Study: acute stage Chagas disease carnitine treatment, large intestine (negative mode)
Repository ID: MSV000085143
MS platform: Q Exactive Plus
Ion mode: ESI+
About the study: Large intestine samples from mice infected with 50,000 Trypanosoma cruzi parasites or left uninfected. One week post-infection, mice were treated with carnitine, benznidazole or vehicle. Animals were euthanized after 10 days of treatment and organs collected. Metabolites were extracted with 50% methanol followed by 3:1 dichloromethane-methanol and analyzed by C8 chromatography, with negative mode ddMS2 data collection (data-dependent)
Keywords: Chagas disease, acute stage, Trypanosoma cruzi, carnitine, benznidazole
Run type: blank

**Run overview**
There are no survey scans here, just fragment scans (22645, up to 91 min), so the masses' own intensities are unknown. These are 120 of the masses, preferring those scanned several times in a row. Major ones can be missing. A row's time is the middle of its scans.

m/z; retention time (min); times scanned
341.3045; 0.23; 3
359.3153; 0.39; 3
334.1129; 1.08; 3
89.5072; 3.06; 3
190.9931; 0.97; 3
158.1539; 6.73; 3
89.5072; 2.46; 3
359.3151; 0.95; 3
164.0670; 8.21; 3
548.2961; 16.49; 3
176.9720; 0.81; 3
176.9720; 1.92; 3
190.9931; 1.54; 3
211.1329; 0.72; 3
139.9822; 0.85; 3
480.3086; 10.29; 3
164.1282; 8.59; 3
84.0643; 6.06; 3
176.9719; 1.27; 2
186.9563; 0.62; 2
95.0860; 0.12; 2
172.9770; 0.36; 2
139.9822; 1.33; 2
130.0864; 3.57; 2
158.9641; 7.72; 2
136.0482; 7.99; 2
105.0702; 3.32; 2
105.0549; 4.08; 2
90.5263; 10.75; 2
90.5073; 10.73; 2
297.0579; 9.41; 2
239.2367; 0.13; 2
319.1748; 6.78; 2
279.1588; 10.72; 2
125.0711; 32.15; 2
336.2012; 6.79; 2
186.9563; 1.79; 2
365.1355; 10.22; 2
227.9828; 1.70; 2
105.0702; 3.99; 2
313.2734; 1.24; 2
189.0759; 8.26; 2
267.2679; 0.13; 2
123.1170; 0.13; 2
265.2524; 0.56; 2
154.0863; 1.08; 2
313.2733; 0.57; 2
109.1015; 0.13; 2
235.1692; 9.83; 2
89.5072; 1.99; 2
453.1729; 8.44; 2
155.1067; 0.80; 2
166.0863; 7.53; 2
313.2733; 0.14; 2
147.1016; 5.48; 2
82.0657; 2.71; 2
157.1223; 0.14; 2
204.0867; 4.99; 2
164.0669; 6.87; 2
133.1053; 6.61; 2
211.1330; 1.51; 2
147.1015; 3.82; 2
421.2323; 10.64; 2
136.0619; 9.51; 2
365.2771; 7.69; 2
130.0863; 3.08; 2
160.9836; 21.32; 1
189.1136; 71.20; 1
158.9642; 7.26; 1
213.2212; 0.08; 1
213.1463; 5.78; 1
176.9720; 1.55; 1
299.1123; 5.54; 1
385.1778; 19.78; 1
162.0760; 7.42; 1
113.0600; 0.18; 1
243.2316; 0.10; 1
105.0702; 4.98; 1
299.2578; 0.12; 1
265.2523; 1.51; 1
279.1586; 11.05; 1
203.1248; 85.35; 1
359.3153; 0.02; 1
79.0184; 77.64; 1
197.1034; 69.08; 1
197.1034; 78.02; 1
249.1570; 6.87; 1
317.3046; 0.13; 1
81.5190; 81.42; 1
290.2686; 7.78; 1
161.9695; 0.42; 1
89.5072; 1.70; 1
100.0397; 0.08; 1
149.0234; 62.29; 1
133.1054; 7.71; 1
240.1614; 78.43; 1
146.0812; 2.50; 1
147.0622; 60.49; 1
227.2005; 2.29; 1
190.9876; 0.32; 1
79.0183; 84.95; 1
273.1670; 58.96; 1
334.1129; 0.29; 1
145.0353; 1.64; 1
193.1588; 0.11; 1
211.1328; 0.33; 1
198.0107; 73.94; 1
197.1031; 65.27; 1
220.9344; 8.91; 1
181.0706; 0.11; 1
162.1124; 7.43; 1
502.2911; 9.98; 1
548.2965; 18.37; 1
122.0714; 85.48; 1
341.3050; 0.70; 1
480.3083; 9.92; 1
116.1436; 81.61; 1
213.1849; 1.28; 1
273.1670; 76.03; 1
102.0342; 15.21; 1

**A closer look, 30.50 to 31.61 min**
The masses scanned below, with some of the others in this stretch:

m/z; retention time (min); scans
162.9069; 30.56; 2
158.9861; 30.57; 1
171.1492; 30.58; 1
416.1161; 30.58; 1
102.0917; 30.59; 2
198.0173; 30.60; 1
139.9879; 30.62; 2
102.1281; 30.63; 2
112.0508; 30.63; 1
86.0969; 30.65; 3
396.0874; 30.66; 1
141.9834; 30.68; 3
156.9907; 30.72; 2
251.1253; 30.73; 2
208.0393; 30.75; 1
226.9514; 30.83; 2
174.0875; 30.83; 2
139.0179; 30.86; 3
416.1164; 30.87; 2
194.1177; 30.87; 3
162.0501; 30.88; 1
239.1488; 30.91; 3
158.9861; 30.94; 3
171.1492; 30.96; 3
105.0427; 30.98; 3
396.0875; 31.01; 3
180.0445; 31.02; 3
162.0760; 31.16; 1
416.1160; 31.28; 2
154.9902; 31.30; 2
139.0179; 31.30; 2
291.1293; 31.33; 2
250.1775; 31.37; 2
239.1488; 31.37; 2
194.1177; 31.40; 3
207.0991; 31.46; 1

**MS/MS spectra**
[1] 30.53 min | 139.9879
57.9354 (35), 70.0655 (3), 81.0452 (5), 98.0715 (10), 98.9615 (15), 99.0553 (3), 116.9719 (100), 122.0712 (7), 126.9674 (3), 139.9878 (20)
Likely inorganic or metal-containing ion. This scan alone may not settle the call. Estimated probability 0.78.

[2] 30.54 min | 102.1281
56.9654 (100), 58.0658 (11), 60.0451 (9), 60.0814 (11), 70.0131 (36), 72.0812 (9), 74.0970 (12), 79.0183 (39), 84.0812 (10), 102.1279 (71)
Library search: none. Formula: undetermined. Losses from the precursor: C2H4 to 74.0970, C3H6 to 60.0814. Small ions: 72.0812 C4H10N+.

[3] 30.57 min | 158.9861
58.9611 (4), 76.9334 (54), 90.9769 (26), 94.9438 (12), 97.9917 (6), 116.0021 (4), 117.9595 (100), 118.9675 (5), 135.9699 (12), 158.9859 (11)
Likely inorganic or metal-containing ion. Estimated probability 0.80.

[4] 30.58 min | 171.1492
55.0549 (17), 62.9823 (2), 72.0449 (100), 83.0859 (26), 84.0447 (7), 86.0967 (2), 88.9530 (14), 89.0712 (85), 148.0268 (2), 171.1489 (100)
C9H19N2O+; most likely C9H18N2O as [M+H]+. No structure assigned. Estimated probability 0.89.
Possible structures for C9H18N2O [M+H]+ (probability):
- 0.35 3-Cyclohexyl-1,1-dimethylurea, CN(C)C(=O)NC1CCCCC1
- 0.65 not listed

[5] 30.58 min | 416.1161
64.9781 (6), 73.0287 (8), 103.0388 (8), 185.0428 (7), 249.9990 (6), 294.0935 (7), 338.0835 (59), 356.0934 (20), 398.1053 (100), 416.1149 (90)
C15H23NNaO11+; most likely C15H23NO11 as [M+Na]+. No structure assigned. Estimated probability 0.73.
Possible structures for C15H23NO11 [M+Na]+ (probability):
- 0.13 CC(=O)NC1C(O)CC(O)(C(=O)O)OC1C(OC(C)=O)C(O)COC(C)=O
- 0.08 CC(=O)NC1C(O)CC(O)(C(=O)O)OC1C(O)C(COC(C)=O)OC(C)=O
- 0.04 CC(=O)NC(C(O)CC(=O)C(=O)O)C(O)C(OC(C)=O)C(O)COC(C)=O
- 0.03 CC(=O)NC1C(OC(C)=O)CC(O)(C(=O)O)OC1C(O)C(O)COC(C)=O (in silico)
- 0.72 not listed

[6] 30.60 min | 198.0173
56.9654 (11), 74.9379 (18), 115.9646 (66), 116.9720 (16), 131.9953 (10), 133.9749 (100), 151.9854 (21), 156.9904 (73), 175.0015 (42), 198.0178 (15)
Likely inorganic or metal-containing ion. Estimated probability 0.80.

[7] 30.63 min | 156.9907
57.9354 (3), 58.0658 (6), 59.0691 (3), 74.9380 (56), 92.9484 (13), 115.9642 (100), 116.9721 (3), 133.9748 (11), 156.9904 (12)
Likely inorganic or metal-containing ion. Estimated probability 0.80.

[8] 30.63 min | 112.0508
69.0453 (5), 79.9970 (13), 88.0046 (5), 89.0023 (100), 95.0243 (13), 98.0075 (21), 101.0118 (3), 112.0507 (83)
Best ion formula, uncertain: C4H6N3O+. Some main peaks are unassigned, so the spectrum may be mixed.

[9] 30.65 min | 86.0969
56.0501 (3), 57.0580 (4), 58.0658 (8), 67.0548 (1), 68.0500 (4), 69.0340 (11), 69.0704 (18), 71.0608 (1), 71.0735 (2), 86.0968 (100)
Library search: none. Formula: undetermined. Losses from the precursor: NH3 to 69.0704, C2H4 to 58.0658.

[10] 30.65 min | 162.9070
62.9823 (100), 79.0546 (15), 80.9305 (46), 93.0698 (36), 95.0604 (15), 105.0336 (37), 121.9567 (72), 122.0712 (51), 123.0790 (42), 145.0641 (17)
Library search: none. Formula: undetermined.

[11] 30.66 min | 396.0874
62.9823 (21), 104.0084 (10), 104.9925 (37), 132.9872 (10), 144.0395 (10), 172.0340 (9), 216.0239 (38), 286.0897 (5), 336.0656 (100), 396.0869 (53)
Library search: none. Formula: undetermined. Losses from the precursor: C2H4O2 to 336.0656, C6H12O6 to 216.0239.

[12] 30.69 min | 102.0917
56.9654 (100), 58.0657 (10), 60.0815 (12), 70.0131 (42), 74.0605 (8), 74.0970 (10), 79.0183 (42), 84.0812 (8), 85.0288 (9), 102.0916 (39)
Best ion formula, uncertain: C5H12NO+. Some main peaks are unassigned, so the spectrum may be mixed.

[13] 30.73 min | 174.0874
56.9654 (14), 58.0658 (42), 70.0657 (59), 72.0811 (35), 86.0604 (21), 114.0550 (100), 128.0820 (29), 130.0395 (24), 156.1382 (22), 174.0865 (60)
Best ion formula, uncertain: C6H12N3O3+. The call may need more than this one scan. Estimated probability 0.75.
Possible structures for C6H11N3O3 [M+H]+ (probability):
- 0.16 2-oxoarginine, N=C(N)NCCCC(=O)C(=O)O
- 0.04 5-(hydrazinylmethylideneamino)-2-oxopentanoic acid, NN=CNCCCC(=O)C(=O)O
- 0.80 not listed

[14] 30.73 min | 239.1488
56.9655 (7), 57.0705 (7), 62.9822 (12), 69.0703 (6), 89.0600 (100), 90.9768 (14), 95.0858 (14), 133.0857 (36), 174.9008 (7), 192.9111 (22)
C10H23O6+; most likely C10H22O6 as [M+H]+. No structure assigned. Estimated probability 0.93. Likely class: Organooxygen compounds.

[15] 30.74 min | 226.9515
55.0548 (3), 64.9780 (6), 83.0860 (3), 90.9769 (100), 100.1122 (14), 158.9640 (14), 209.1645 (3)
Likely salt cluster ion. Estimated probability 0.97.

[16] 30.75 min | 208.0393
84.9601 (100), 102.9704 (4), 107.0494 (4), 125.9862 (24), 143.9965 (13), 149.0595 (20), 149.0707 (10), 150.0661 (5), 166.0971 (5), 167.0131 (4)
Likely inorganic or metal-containing ion. Estimated probability 0.80.

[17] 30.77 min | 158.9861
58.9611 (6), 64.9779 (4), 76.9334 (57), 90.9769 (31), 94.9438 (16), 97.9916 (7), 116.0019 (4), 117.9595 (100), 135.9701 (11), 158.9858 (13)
Likely inorganic or metal-containing ion. This scan alone may not settle the call. Estimated probability 0.77.

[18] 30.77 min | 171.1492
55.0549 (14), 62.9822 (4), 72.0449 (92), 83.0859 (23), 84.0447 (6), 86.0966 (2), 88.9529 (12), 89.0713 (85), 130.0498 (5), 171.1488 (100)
C9H19N2O+; most likely C9H18N2O as [M+H]+. No structure assigned. Estimated probability 0.90.
Possible structures for C9H18N2O [M+H]+ (probability):
- 0.35 3-Cyclohexyl-1,1-dimethylurea, CN(C)C(=O)NC1CCCCC1
- 0.65 not listed

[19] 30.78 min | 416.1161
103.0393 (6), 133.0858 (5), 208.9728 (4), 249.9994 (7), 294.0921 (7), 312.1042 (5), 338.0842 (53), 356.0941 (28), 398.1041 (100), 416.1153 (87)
C15H23NNaO11+; most likely C15H23NO11 as [M+Na]+. No structure assigned.

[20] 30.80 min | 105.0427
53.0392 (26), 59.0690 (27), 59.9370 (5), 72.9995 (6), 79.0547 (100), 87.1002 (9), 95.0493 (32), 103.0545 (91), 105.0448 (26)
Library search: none. Formula: undetermined.

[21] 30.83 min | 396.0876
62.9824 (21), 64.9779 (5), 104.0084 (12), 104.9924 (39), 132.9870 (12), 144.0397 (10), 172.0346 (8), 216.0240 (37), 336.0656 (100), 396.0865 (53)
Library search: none. Formula candidates: C14H23NO8PS+ 0.08. Losses from the precursor: C2H4O2 to 336.0656, C6H12O6 to 216.0240.

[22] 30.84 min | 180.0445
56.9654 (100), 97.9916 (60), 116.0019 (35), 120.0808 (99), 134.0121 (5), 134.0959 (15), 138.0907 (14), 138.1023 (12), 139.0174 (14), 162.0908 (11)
Reads as calcium adduct ion (CaC6H10N3O+). Estimated probability 0.77.

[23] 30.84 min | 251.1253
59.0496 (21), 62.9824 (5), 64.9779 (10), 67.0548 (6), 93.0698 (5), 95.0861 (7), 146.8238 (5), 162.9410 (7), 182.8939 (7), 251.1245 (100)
Best ion formula, uncertain: C12H20NaO4+. The call may need more than this one scan. Estimated probability 0.53.

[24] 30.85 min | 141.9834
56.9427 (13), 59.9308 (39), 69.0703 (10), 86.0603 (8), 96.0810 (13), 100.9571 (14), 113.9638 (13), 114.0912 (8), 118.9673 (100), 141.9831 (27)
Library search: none. Formula: undetermined.

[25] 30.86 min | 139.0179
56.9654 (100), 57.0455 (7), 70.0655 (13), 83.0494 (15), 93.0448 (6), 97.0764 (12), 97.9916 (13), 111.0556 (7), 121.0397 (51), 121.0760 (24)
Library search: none. Formula: undetermined.

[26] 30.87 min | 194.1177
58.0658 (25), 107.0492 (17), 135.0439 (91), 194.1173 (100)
[M]+ of C11H16NO2; best candidate, uncertain: (4-carboxyphenyl)methyl-trimethylazanium, C[N+](C)(C)Cc1ccc(C(=O)O)cc1. Estimated probability 0.58.
Possible structures for C11H16NO2 [M]+ (probability):
- 0.58 (4-carboxyphenyl)methyl-trimethylazanium, C[N+](C)(C)Cc1ccc(C(=O)O)cc1
- 0.06 (3-carboxyphenyl)methyl-trimethylazanium, C[N+](C)(C)Cc1cccc(C(=O)O)c1
- 0.36 not listed

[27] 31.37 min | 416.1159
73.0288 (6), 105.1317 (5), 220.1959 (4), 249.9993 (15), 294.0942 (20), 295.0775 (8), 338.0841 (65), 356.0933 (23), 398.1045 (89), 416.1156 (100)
C15H23NNaO11+; most likely C15H23NO11 as [M+Na]+. No structure assigned.

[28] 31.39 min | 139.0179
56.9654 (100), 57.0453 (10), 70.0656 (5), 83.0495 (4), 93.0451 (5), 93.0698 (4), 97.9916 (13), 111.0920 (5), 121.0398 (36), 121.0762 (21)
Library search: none. Formula: undetermined.

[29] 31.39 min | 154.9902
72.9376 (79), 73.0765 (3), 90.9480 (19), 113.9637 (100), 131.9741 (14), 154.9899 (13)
Likely inorganic or metal-containing ion. Estimated probability 0.80.

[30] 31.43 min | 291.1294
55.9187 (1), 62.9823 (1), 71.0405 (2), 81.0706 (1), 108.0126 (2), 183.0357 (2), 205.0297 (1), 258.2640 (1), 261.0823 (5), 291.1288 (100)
Likely Ethyltriphenylphosphonium, CC[P+](c1ccccc1)(c1ccccc1)c1ccccc1 (C20H20P, [M]+).

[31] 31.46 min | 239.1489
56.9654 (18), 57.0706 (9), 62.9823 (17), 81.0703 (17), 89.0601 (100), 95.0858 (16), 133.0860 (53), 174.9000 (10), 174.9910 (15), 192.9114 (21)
[M+H]+ of C10H22O6; probably pentaethylene glycol, OCCOCCOCCOCCOCCO or a near isomer. Estimated probability 0.88. Likely class: Organooxygen compounds.
Possible structures for C10H22O6 [M+H]+ (probability):
- 0.43 pentaethylene glycol, OCCOCCOCCOCCOCCO
- 0.57 not listed

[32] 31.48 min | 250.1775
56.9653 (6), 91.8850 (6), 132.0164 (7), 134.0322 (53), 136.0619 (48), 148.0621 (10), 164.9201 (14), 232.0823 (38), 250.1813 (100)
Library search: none. Formula: undetermined. Small ions: 148.0621 C6H6N5+, 136.0619 C5H6N5+. Possible markers: 136.0619 (protonated adenine).

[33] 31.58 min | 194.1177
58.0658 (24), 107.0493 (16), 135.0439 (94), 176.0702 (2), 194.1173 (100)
[M]+ of C11H16NO2; best candidate, uncertain: (4-carboxyphenyl)methyl-trimethylazanium, C[N+](C)(C)Cc1ccc(C(=O)O)cc1. Estimated probability 0.58.
Possible structures for C11H16NO2 [M]+ (probability):
- 0.58 (4-carboxyphenyl)methyl-trimethylazanium, C[N+](C)(C)Cc1ccc(C(=O)O)cc1
- 0.06 (3-carboxyphenyl)methyl-trimethylazanium, C[N+](C)(C)Cc1cccc(C(=O)O)c1
- 0.36 not listed

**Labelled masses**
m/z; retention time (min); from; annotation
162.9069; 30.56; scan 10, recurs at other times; not assigned (perhaps background, or a peak's tail)
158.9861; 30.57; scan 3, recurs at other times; probably an inorganic or metal-containing ion (perhaps background, or a peak's tail)
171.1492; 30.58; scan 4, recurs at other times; probably C9H18N2O [M+H]+ (perhaps background, or a peak's tail)
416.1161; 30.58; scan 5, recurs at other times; probably C15H23NO11 [M+Na]+ (perhaps background, or a peak's tail)
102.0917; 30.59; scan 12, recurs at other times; tentatively C5H12NO+ (the spectrum may be mixed) (perhaps background, or a peak's tail)
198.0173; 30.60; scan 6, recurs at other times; probably an inorganic or metal-containing ion (perhaps background, or a peak's tail)
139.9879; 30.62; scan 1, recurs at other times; probably an inorganic or metal-containing ion (perhaps background, or a peak's tail)
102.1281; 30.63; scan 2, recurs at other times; not assigned (perhaps background, or a peak's tail)
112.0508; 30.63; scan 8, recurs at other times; tentatively C4H6N3O+ (the spectrum may be mixed) (perhaps background, or a peak's tail)
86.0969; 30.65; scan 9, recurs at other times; not assigned (perhaps background, or a peak's tail)
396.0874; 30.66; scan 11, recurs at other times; not assigned (perhaps background, or a peak's tail)
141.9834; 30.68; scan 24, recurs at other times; not assigned (perhaps background, or a peak's tail)
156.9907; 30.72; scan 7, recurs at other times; probably an inorganic or metal-containing ion (perhaps background, or a peak's tail)
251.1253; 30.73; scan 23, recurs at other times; tentatively C12H20NaO4+ (perhaps background, or a peak's tail)
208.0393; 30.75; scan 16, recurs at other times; probably an inorganic or metal-containing ion (perhaps background, or a peak's tail)
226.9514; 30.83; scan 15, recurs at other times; probably a salt cluster ion (perhaps background, or a peak's tail)
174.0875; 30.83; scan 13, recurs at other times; tentatively C6H12N3O3+ (perhaps background, or a peak's tail)
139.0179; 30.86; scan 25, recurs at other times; not assigned (perhaps background, or a peak's tail)
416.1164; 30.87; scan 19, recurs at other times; probably C15H23NO11 [M+Na]+ (perhaps background, or a peak's tail)
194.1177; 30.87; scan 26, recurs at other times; tentatively (4-carboxyphenyl)methyl-trimethylazanium, C11H16NO2 [M]+, usually a lab contaminant (perhaps background, or a peak's tail)
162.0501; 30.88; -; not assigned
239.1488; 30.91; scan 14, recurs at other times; probably C10H22O6 [M+H]+ (perhaps background, or a peak's tail)
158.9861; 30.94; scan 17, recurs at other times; probably an inorganic or metal-containing ion (perhaps background, or a peak's tail)
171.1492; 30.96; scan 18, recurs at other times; probably C9H18N2O [M+H]+ (perhaps background, or a peak's tail)
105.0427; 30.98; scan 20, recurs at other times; not assigned (perhaps background, or a peak's tail)
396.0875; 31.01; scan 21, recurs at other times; not assigned (perhaps background, or a peak's tail)
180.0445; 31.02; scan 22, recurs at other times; probably a calcium adduct ion (perhaps background, or a peak's tail)
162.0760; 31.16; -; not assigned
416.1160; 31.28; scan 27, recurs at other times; probably C15H23NO11 [M+Na]+ (perhaps background, or a peak's tail)
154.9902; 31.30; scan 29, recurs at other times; probably an inorganic or metal-containing ion (perhaps background, or a peak's tail)
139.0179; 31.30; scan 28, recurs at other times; not assigned (perhaps background, or a peak's tail)
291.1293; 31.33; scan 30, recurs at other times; likely Ethyltriphenylphosphonium, C20H20P [M]+, usually a lab contaminant (perhaps background, or a peak's tail)
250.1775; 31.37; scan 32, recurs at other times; not assigned (perhaps background, or a peak's tail)
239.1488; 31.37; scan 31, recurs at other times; likely pentaethylene glycol or an isomer, C10H22O6 [M+H]+, usually a lab contaminant (perhaps background, or a peak's tail)
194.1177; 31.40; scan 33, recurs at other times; tentatively (4-carboxyphenyl)methyl-trimethylazanium, C11H16NO2 [M]+, usually a lab contaminant (perhaps background, or a peak's tail)
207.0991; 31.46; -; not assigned